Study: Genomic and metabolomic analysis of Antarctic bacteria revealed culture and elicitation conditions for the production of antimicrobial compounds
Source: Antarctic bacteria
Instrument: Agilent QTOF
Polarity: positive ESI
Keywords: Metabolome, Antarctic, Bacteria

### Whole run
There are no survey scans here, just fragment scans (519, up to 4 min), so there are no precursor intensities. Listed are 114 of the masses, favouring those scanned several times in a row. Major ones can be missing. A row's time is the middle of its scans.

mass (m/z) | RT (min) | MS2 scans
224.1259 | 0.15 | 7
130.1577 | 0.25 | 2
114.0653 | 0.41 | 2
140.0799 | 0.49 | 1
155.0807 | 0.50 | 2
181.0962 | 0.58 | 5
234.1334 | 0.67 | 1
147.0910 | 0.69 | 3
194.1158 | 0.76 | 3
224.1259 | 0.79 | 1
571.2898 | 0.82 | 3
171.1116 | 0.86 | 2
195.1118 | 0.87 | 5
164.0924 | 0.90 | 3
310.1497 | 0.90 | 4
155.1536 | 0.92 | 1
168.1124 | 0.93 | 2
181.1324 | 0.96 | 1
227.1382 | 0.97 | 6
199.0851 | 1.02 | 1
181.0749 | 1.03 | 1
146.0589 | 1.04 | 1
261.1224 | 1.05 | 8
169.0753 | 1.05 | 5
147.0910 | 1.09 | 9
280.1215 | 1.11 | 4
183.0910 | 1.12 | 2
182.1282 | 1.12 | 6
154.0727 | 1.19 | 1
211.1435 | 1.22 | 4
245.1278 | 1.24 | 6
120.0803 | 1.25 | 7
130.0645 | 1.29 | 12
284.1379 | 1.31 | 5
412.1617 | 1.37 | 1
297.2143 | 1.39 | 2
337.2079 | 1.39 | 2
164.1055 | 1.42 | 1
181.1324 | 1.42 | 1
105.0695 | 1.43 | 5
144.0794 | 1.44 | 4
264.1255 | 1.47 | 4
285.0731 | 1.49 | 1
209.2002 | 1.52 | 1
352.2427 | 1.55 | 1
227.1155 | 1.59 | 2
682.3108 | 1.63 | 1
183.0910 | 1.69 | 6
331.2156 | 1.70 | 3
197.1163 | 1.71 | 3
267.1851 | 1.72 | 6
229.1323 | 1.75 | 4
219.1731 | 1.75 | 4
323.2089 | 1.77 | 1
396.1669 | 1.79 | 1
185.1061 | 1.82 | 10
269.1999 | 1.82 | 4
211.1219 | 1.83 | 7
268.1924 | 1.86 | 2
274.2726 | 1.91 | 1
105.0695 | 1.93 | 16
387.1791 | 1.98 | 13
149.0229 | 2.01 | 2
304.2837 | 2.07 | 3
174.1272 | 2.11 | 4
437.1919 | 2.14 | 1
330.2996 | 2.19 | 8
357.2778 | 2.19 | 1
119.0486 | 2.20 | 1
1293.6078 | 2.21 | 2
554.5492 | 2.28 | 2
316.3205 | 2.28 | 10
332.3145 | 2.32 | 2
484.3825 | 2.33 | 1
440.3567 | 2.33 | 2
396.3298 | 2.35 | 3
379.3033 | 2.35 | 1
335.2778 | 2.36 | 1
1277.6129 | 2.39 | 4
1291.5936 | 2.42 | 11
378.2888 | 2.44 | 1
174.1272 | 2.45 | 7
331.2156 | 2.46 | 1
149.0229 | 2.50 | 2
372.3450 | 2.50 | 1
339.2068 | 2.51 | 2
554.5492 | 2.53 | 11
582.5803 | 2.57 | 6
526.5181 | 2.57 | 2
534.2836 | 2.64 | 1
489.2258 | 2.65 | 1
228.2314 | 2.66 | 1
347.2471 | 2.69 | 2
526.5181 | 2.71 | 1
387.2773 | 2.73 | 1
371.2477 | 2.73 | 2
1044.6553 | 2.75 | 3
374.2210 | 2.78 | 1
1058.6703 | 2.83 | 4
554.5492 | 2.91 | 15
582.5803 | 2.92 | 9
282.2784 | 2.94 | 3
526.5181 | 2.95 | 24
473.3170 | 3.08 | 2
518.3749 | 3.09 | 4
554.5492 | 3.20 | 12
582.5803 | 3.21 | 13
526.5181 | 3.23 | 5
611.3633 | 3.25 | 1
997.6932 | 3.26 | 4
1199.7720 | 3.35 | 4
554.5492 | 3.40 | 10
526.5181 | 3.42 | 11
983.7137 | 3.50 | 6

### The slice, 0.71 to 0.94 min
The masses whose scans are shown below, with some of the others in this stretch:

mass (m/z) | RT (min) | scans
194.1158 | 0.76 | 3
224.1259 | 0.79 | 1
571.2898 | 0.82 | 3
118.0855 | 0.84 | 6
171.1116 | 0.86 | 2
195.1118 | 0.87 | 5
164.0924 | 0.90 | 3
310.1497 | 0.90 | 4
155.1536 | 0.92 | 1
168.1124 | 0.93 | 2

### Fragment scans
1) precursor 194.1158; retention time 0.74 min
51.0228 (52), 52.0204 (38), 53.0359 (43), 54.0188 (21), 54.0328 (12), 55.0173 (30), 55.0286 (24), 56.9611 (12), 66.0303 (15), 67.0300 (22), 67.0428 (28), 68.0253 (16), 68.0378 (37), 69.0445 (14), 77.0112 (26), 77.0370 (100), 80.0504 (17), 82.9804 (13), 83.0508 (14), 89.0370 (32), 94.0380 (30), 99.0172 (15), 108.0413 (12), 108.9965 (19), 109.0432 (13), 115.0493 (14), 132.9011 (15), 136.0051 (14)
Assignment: Tentative composition C11H16NO2+. Much of the strong signal is not assigned to this ion.

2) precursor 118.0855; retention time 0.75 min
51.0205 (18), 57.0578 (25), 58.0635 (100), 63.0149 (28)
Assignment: The ion is C5H12NO2+. (p = 0.99).
Assigned peaks:
- 58.0635: C3H8N+

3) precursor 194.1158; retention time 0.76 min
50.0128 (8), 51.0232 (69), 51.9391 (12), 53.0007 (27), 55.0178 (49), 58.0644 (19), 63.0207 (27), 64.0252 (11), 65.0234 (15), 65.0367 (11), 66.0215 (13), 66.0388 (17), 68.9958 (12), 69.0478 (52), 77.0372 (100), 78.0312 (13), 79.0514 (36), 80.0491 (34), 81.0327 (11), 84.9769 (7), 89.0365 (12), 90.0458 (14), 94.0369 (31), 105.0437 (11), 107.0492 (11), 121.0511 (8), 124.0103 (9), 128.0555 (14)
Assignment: The ion is C11H16NO2+. (p = 0.98).
Structure candidates for C11H15NO2 [M+H]+, most likely first:
- 3,4-Methylenedioxy-N-methylamphetamine (MDMA), CNC(C)Cc1ccc2c(c1)OCO2: 0.08
- 1,3-Benzodioxolylbutanamine, CCC(N)Cc1ccc2c(c1)OCO2: 0.07
- other: 0.85
Assigned peaks:
- 107.0492: C7H7O+
- 81.0327: C5H5O+
- 80.0491: C5H6N+
- 77.0372: C6H5+
- 68.9958: C3HO2+
- 58.0644: C3H8N+
- 55.0178: C3H3O+
- 53.0007: C3HO+
- 51.0232: C4H3+

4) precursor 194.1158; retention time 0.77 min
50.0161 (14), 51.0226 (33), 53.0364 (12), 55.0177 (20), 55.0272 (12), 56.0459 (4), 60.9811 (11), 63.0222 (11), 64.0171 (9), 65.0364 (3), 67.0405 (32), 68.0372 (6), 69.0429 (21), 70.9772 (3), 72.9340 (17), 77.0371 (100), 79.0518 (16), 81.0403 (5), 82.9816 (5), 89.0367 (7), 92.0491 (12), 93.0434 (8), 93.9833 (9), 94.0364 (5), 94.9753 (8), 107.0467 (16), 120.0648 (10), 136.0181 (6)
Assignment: Ion C11H16NO2+, likely [M+H]+ of C11H15NO2; structure open. (p = 0.77).
Assigned peaks:
- 92.0491: C6H6N+
- 89.0367: C7H5+
- 77.0371: C6H5+
- 64.0171: C4H2N+
- 63.0222: C5H3+
- 55.0177: C3H3O+
- 51.0226: C4H3+

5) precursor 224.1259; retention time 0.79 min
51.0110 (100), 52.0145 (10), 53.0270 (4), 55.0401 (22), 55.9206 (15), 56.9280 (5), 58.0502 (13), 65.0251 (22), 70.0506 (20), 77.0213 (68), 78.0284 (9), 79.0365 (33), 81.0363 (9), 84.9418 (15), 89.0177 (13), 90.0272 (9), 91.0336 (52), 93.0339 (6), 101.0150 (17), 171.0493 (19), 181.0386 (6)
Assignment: Tentative composition C12H18NO3+. This scan alone may not settle the call. Much of the strong signal is not assigned to this ion.

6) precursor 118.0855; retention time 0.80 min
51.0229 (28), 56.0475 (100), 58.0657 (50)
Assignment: The ion is C5H12NO2+. Much of the strong signal is not assigned to this ion.

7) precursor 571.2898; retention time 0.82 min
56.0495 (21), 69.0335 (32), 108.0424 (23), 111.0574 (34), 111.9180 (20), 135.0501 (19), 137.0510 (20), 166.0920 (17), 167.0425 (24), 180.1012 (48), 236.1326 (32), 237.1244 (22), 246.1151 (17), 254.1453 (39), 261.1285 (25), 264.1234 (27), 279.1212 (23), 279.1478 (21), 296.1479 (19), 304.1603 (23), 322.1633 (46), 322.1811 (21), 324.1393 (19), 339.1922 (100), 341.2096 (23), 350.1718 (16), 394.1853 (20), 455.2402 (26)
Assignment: Fragments with one fitting formula: 56.0495 C3H6N+. Formula: undetermined. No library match.

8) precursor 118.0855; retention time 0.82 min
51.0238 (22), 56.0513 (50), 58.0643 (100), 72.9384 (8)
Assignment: The ion is C5H12NO2+. (p = 1.00).
Assigned peaks:
- 58.0643: C3H8N+
- 51.0238: C4H3+

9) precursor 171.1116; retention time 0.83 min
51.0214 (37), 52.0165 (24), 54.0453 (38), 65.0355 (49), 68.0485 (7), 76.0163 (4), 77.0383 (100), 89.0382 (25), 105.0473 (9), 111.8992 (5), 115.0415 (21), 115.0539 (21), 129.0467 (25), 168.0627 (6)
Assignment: Ion C8H15N2O2+, likely [M+H]+ of C8H14N2O2; structure open. (p = 0.81).
Assigned peaks:
- 89.0382: C7H5+
- 77.0383: C6H5+
- 68.0485: C4H6N+
- 52.0165: C3H2N+
- 51.0214: C4H3+

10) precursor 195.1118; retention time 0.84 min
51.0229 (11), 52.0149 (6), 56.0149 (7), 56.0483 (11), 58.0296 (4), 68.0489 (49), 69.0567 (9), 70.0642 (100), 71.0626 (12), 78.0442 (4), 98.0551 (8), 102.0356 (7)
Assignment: [M+H]+ of C10H14N2O2; probably O=C1C2CCCN2C(=O)C2CCCN12 or a near isomer. (p = 0.71).
Assigned peaks:
- 70.0642: C4H8N+
- 68.0489: C4H6N+
- 56.0483: C3H6N+
- 51.0229: C4H3+

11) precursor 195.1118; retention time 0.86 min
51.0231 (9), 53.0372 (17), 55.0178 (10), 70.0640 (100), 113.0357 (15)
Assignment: Ion C10H15N2O2+, likely [M+H]+ of C10H14N2O2; structure open. (p = 0.91).
Structure candidates for C10H14N2O2 [M+H]+, most likely first:
- O=C1C2CCCN2C(=O)C2CCCN12: 0.37
- other: 0.63
Assigned peaks:
- 113.0357: C4H5N2O2+
- 70.0640: C4H8N+
- 55.0178: C3H3O+
- 53.0372: C4H5+
- 51.0231: C4H3+

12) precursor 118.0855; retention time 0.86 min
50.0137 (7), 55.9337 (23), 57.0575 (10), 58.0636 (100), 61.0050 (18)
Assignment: Tentative composition C5H12NO2+. (p = 0.82).
Assigned peaks:
- 58.0636: C3H8N+

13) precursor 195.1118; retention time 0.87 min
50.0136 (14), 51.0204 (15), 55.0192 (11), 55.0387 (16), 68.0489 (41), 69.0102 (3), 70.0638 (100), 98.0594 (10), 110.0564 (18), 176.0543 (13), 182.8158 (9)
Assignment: [M+H]+ of C10H14N2O2; a weak lead is O=C1C2CCCN2C(=O)C2CCCN12 or something close to it. (p = 0.58).
Assigned peaks:
- 98.0594: C5H8NO+
- 70.0638: C4H8N+
- 68.0489: C4H6N+
- 55.0192: C3H3O+

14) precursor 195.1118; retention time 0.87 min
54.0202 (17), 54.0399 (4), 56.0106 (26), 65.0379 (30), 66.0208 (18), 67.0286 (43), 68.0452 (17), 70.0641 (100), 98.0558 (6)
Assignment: Ion C10H15N2O2+, likely [M+H]+ of C10H14N2O2; structure open. (p = 0.87).
Structure candidates for C10H14N2O2 [M+H]+, most likely first:
- O=C1C2CCCN2C(=O)C2CCCN12: 0.46
- other: 0.54
Assigned peaks:
- 70.0641: C4H8N+
- 67.0286: C3H3N2+
- 65.0379: C5H5+

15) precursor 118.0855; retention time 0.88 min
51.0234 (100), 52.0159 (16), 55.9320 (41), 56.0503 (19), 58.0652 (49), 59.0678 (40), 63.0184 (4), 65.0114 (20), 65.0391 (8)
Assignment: The ion is C5H12NO2+. (p = 0.91).
Assigned peaks:
- 65.0391: C5H5+
- 58.0652: C3H8N+
- 56.0503: C3H6N+
- 51.0234: C4H3+

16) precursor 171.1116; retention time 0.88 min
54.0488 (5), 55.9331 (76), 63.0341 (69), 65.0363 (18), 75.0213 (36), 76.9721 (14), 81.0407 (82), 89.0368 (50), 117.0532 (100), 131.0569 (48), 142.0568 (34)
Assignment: Tentative composition C8H15N2O2+. This scan alone may not settle the call. Much of the strong signal is not assigned to this ion.

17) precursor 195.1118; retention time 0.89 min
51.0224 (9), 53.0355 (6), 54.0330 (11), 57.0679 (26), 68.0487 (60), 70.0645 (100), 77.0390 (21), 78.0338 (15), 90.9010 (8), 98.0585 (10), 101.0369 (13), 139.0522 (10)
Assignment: [M+H]+ of C10H14N2O2; a weak lead is O=C1C2CCCN2C(=O)C2CCCN12 or something close to it. (p = 0.69).
Assigned peaks:
- 101.0369: C8H5+
- 98.0585: C5H8NO+
- 78.0338: C5H4N+
- 77.0390: C6H5+
- 70.0645: C4H8N+
- 68.0487: C4H6N+
- 54.0330: C3H4N+
- 51.0224: C4H3+

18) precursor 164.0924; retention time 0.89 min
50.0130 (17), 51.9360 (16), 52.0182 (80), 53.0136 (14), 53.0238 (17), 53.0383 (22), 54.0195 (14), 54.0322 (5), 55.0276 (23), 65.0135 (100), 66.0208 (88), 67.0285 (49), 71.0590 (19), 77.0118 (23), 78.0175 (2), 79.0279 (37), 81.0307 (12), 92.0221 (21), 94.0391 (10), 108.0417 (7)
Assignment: Likely 6-dimethylaminopurine, CN(C)c1ncnc2nc[nH]c12 (C7H9N5, [M+H]+). (p = 0.85).
Structure candidates for C7H9N5 [M+H]+, most likely first:
- 6-dimethylaminopurine, CN(C)c1ncnc2nc[nH]c12: 0.85
- other: 0.15
Assigned peaks:
- 94.0391: C4H4N3+
- 79.0279: C4H3N2+
- 77.0118: C4HN2+
- 71.0590: C3H7N2+
- 67.0285: C3H3N2+
- 65.0135: C3HN2+
- 55.0276: C2H3N2+
- 54.0322: C3H4N+
- 53.0383: C4H5+
- 53.0136: C2HN2+
- 52.0182: C3H2N+

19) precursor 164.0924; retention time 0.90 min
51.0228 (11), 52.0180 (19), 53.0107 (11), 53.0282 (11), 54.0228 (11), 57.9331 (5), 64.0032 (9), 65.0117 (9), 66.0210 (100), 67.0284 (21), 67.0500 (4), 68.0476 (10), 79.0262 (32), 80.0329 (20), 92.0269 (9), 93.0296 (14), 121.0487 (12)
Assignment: Tentatively 6-dimethylaminopurine, CN(C)c1ncnc2nc[nH]c12 (C7H9N5, [M+H]+). This scan alone may not settle the call. (p = 0.51).
Structure candidates for C7H9N5 [M+H]+, most likely first:
- 6-dimethylaminopurine, CN(C)c1ncnc2nc[nH]c12: 0.51
- N,N-dimethylpurin-4-amine, CN(C)C12N=CN=CC1=NC=N2: 0.03
- other: 0.46
Assigned peaks:
- 67.0284: C3H3N2+
- 65.0117: C3HN2+
- 52.0180: C3H2N+
- 51.0228: C4H3+

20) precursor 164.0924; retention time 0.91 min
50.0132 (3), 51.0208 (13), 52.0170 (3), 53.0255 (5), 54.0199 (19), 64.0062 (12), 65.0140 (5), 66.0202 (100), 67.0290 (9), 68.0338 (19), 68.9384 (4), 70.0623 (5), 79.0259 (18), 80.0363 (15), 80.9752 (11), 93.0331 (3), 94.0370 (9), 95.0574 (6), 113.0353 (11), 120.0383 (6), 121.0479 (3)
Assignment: Likely 6-dimethylaminopurine, CN(C)c1ncnc2nc[nH]c12 (C7H9N5, [M+H]+). This scan alone may not settle the call. (p = 0.75).
Structure candidates for C7H9N5 [M+H]+, most likely first:
- 6-dimethylaminopurine, CN(C)c1ncnc2nc[nH]c12: 0.75
- N,N-dimethylpurin-4-amine, CN(C)C12N=CN=CC1=NC=N2: 0.04
- other: 0.21
Assigned peaks:
- 67.0290: C3H3N2+
- 65.0140: C3HN2+

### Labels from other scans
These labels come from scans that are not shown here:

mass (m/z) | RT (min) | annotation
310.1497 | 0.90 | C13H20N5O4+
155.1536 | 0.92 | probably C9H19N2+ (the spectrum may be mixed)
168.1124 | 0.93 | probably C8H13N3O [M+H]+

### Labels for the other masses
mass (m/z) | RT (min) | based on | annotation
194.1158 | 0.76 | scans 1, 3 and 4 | probably C11H15NO2 [M+H]+
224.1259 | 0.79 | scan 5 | tentatively C12H18NO3+ (the spectrum may be mixed)
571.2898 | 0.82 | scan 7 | unknown
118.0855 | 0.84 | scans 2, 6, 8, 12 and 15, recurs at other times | C5H12NO2+ (perhaps background, or a peak's tail)
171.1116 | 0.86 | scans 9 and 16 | probably C8H14N2O2 [M+H]+
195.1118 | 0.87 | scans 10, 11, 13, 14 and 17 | likely O=C1C2CCCN2C(=O)C2CCCN12 or an isomer, C10H14N2O2 [M+H]+
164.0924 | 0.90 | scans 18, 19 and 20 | likely 6-dimethylaminopurine, C7H9N5 [M+H]+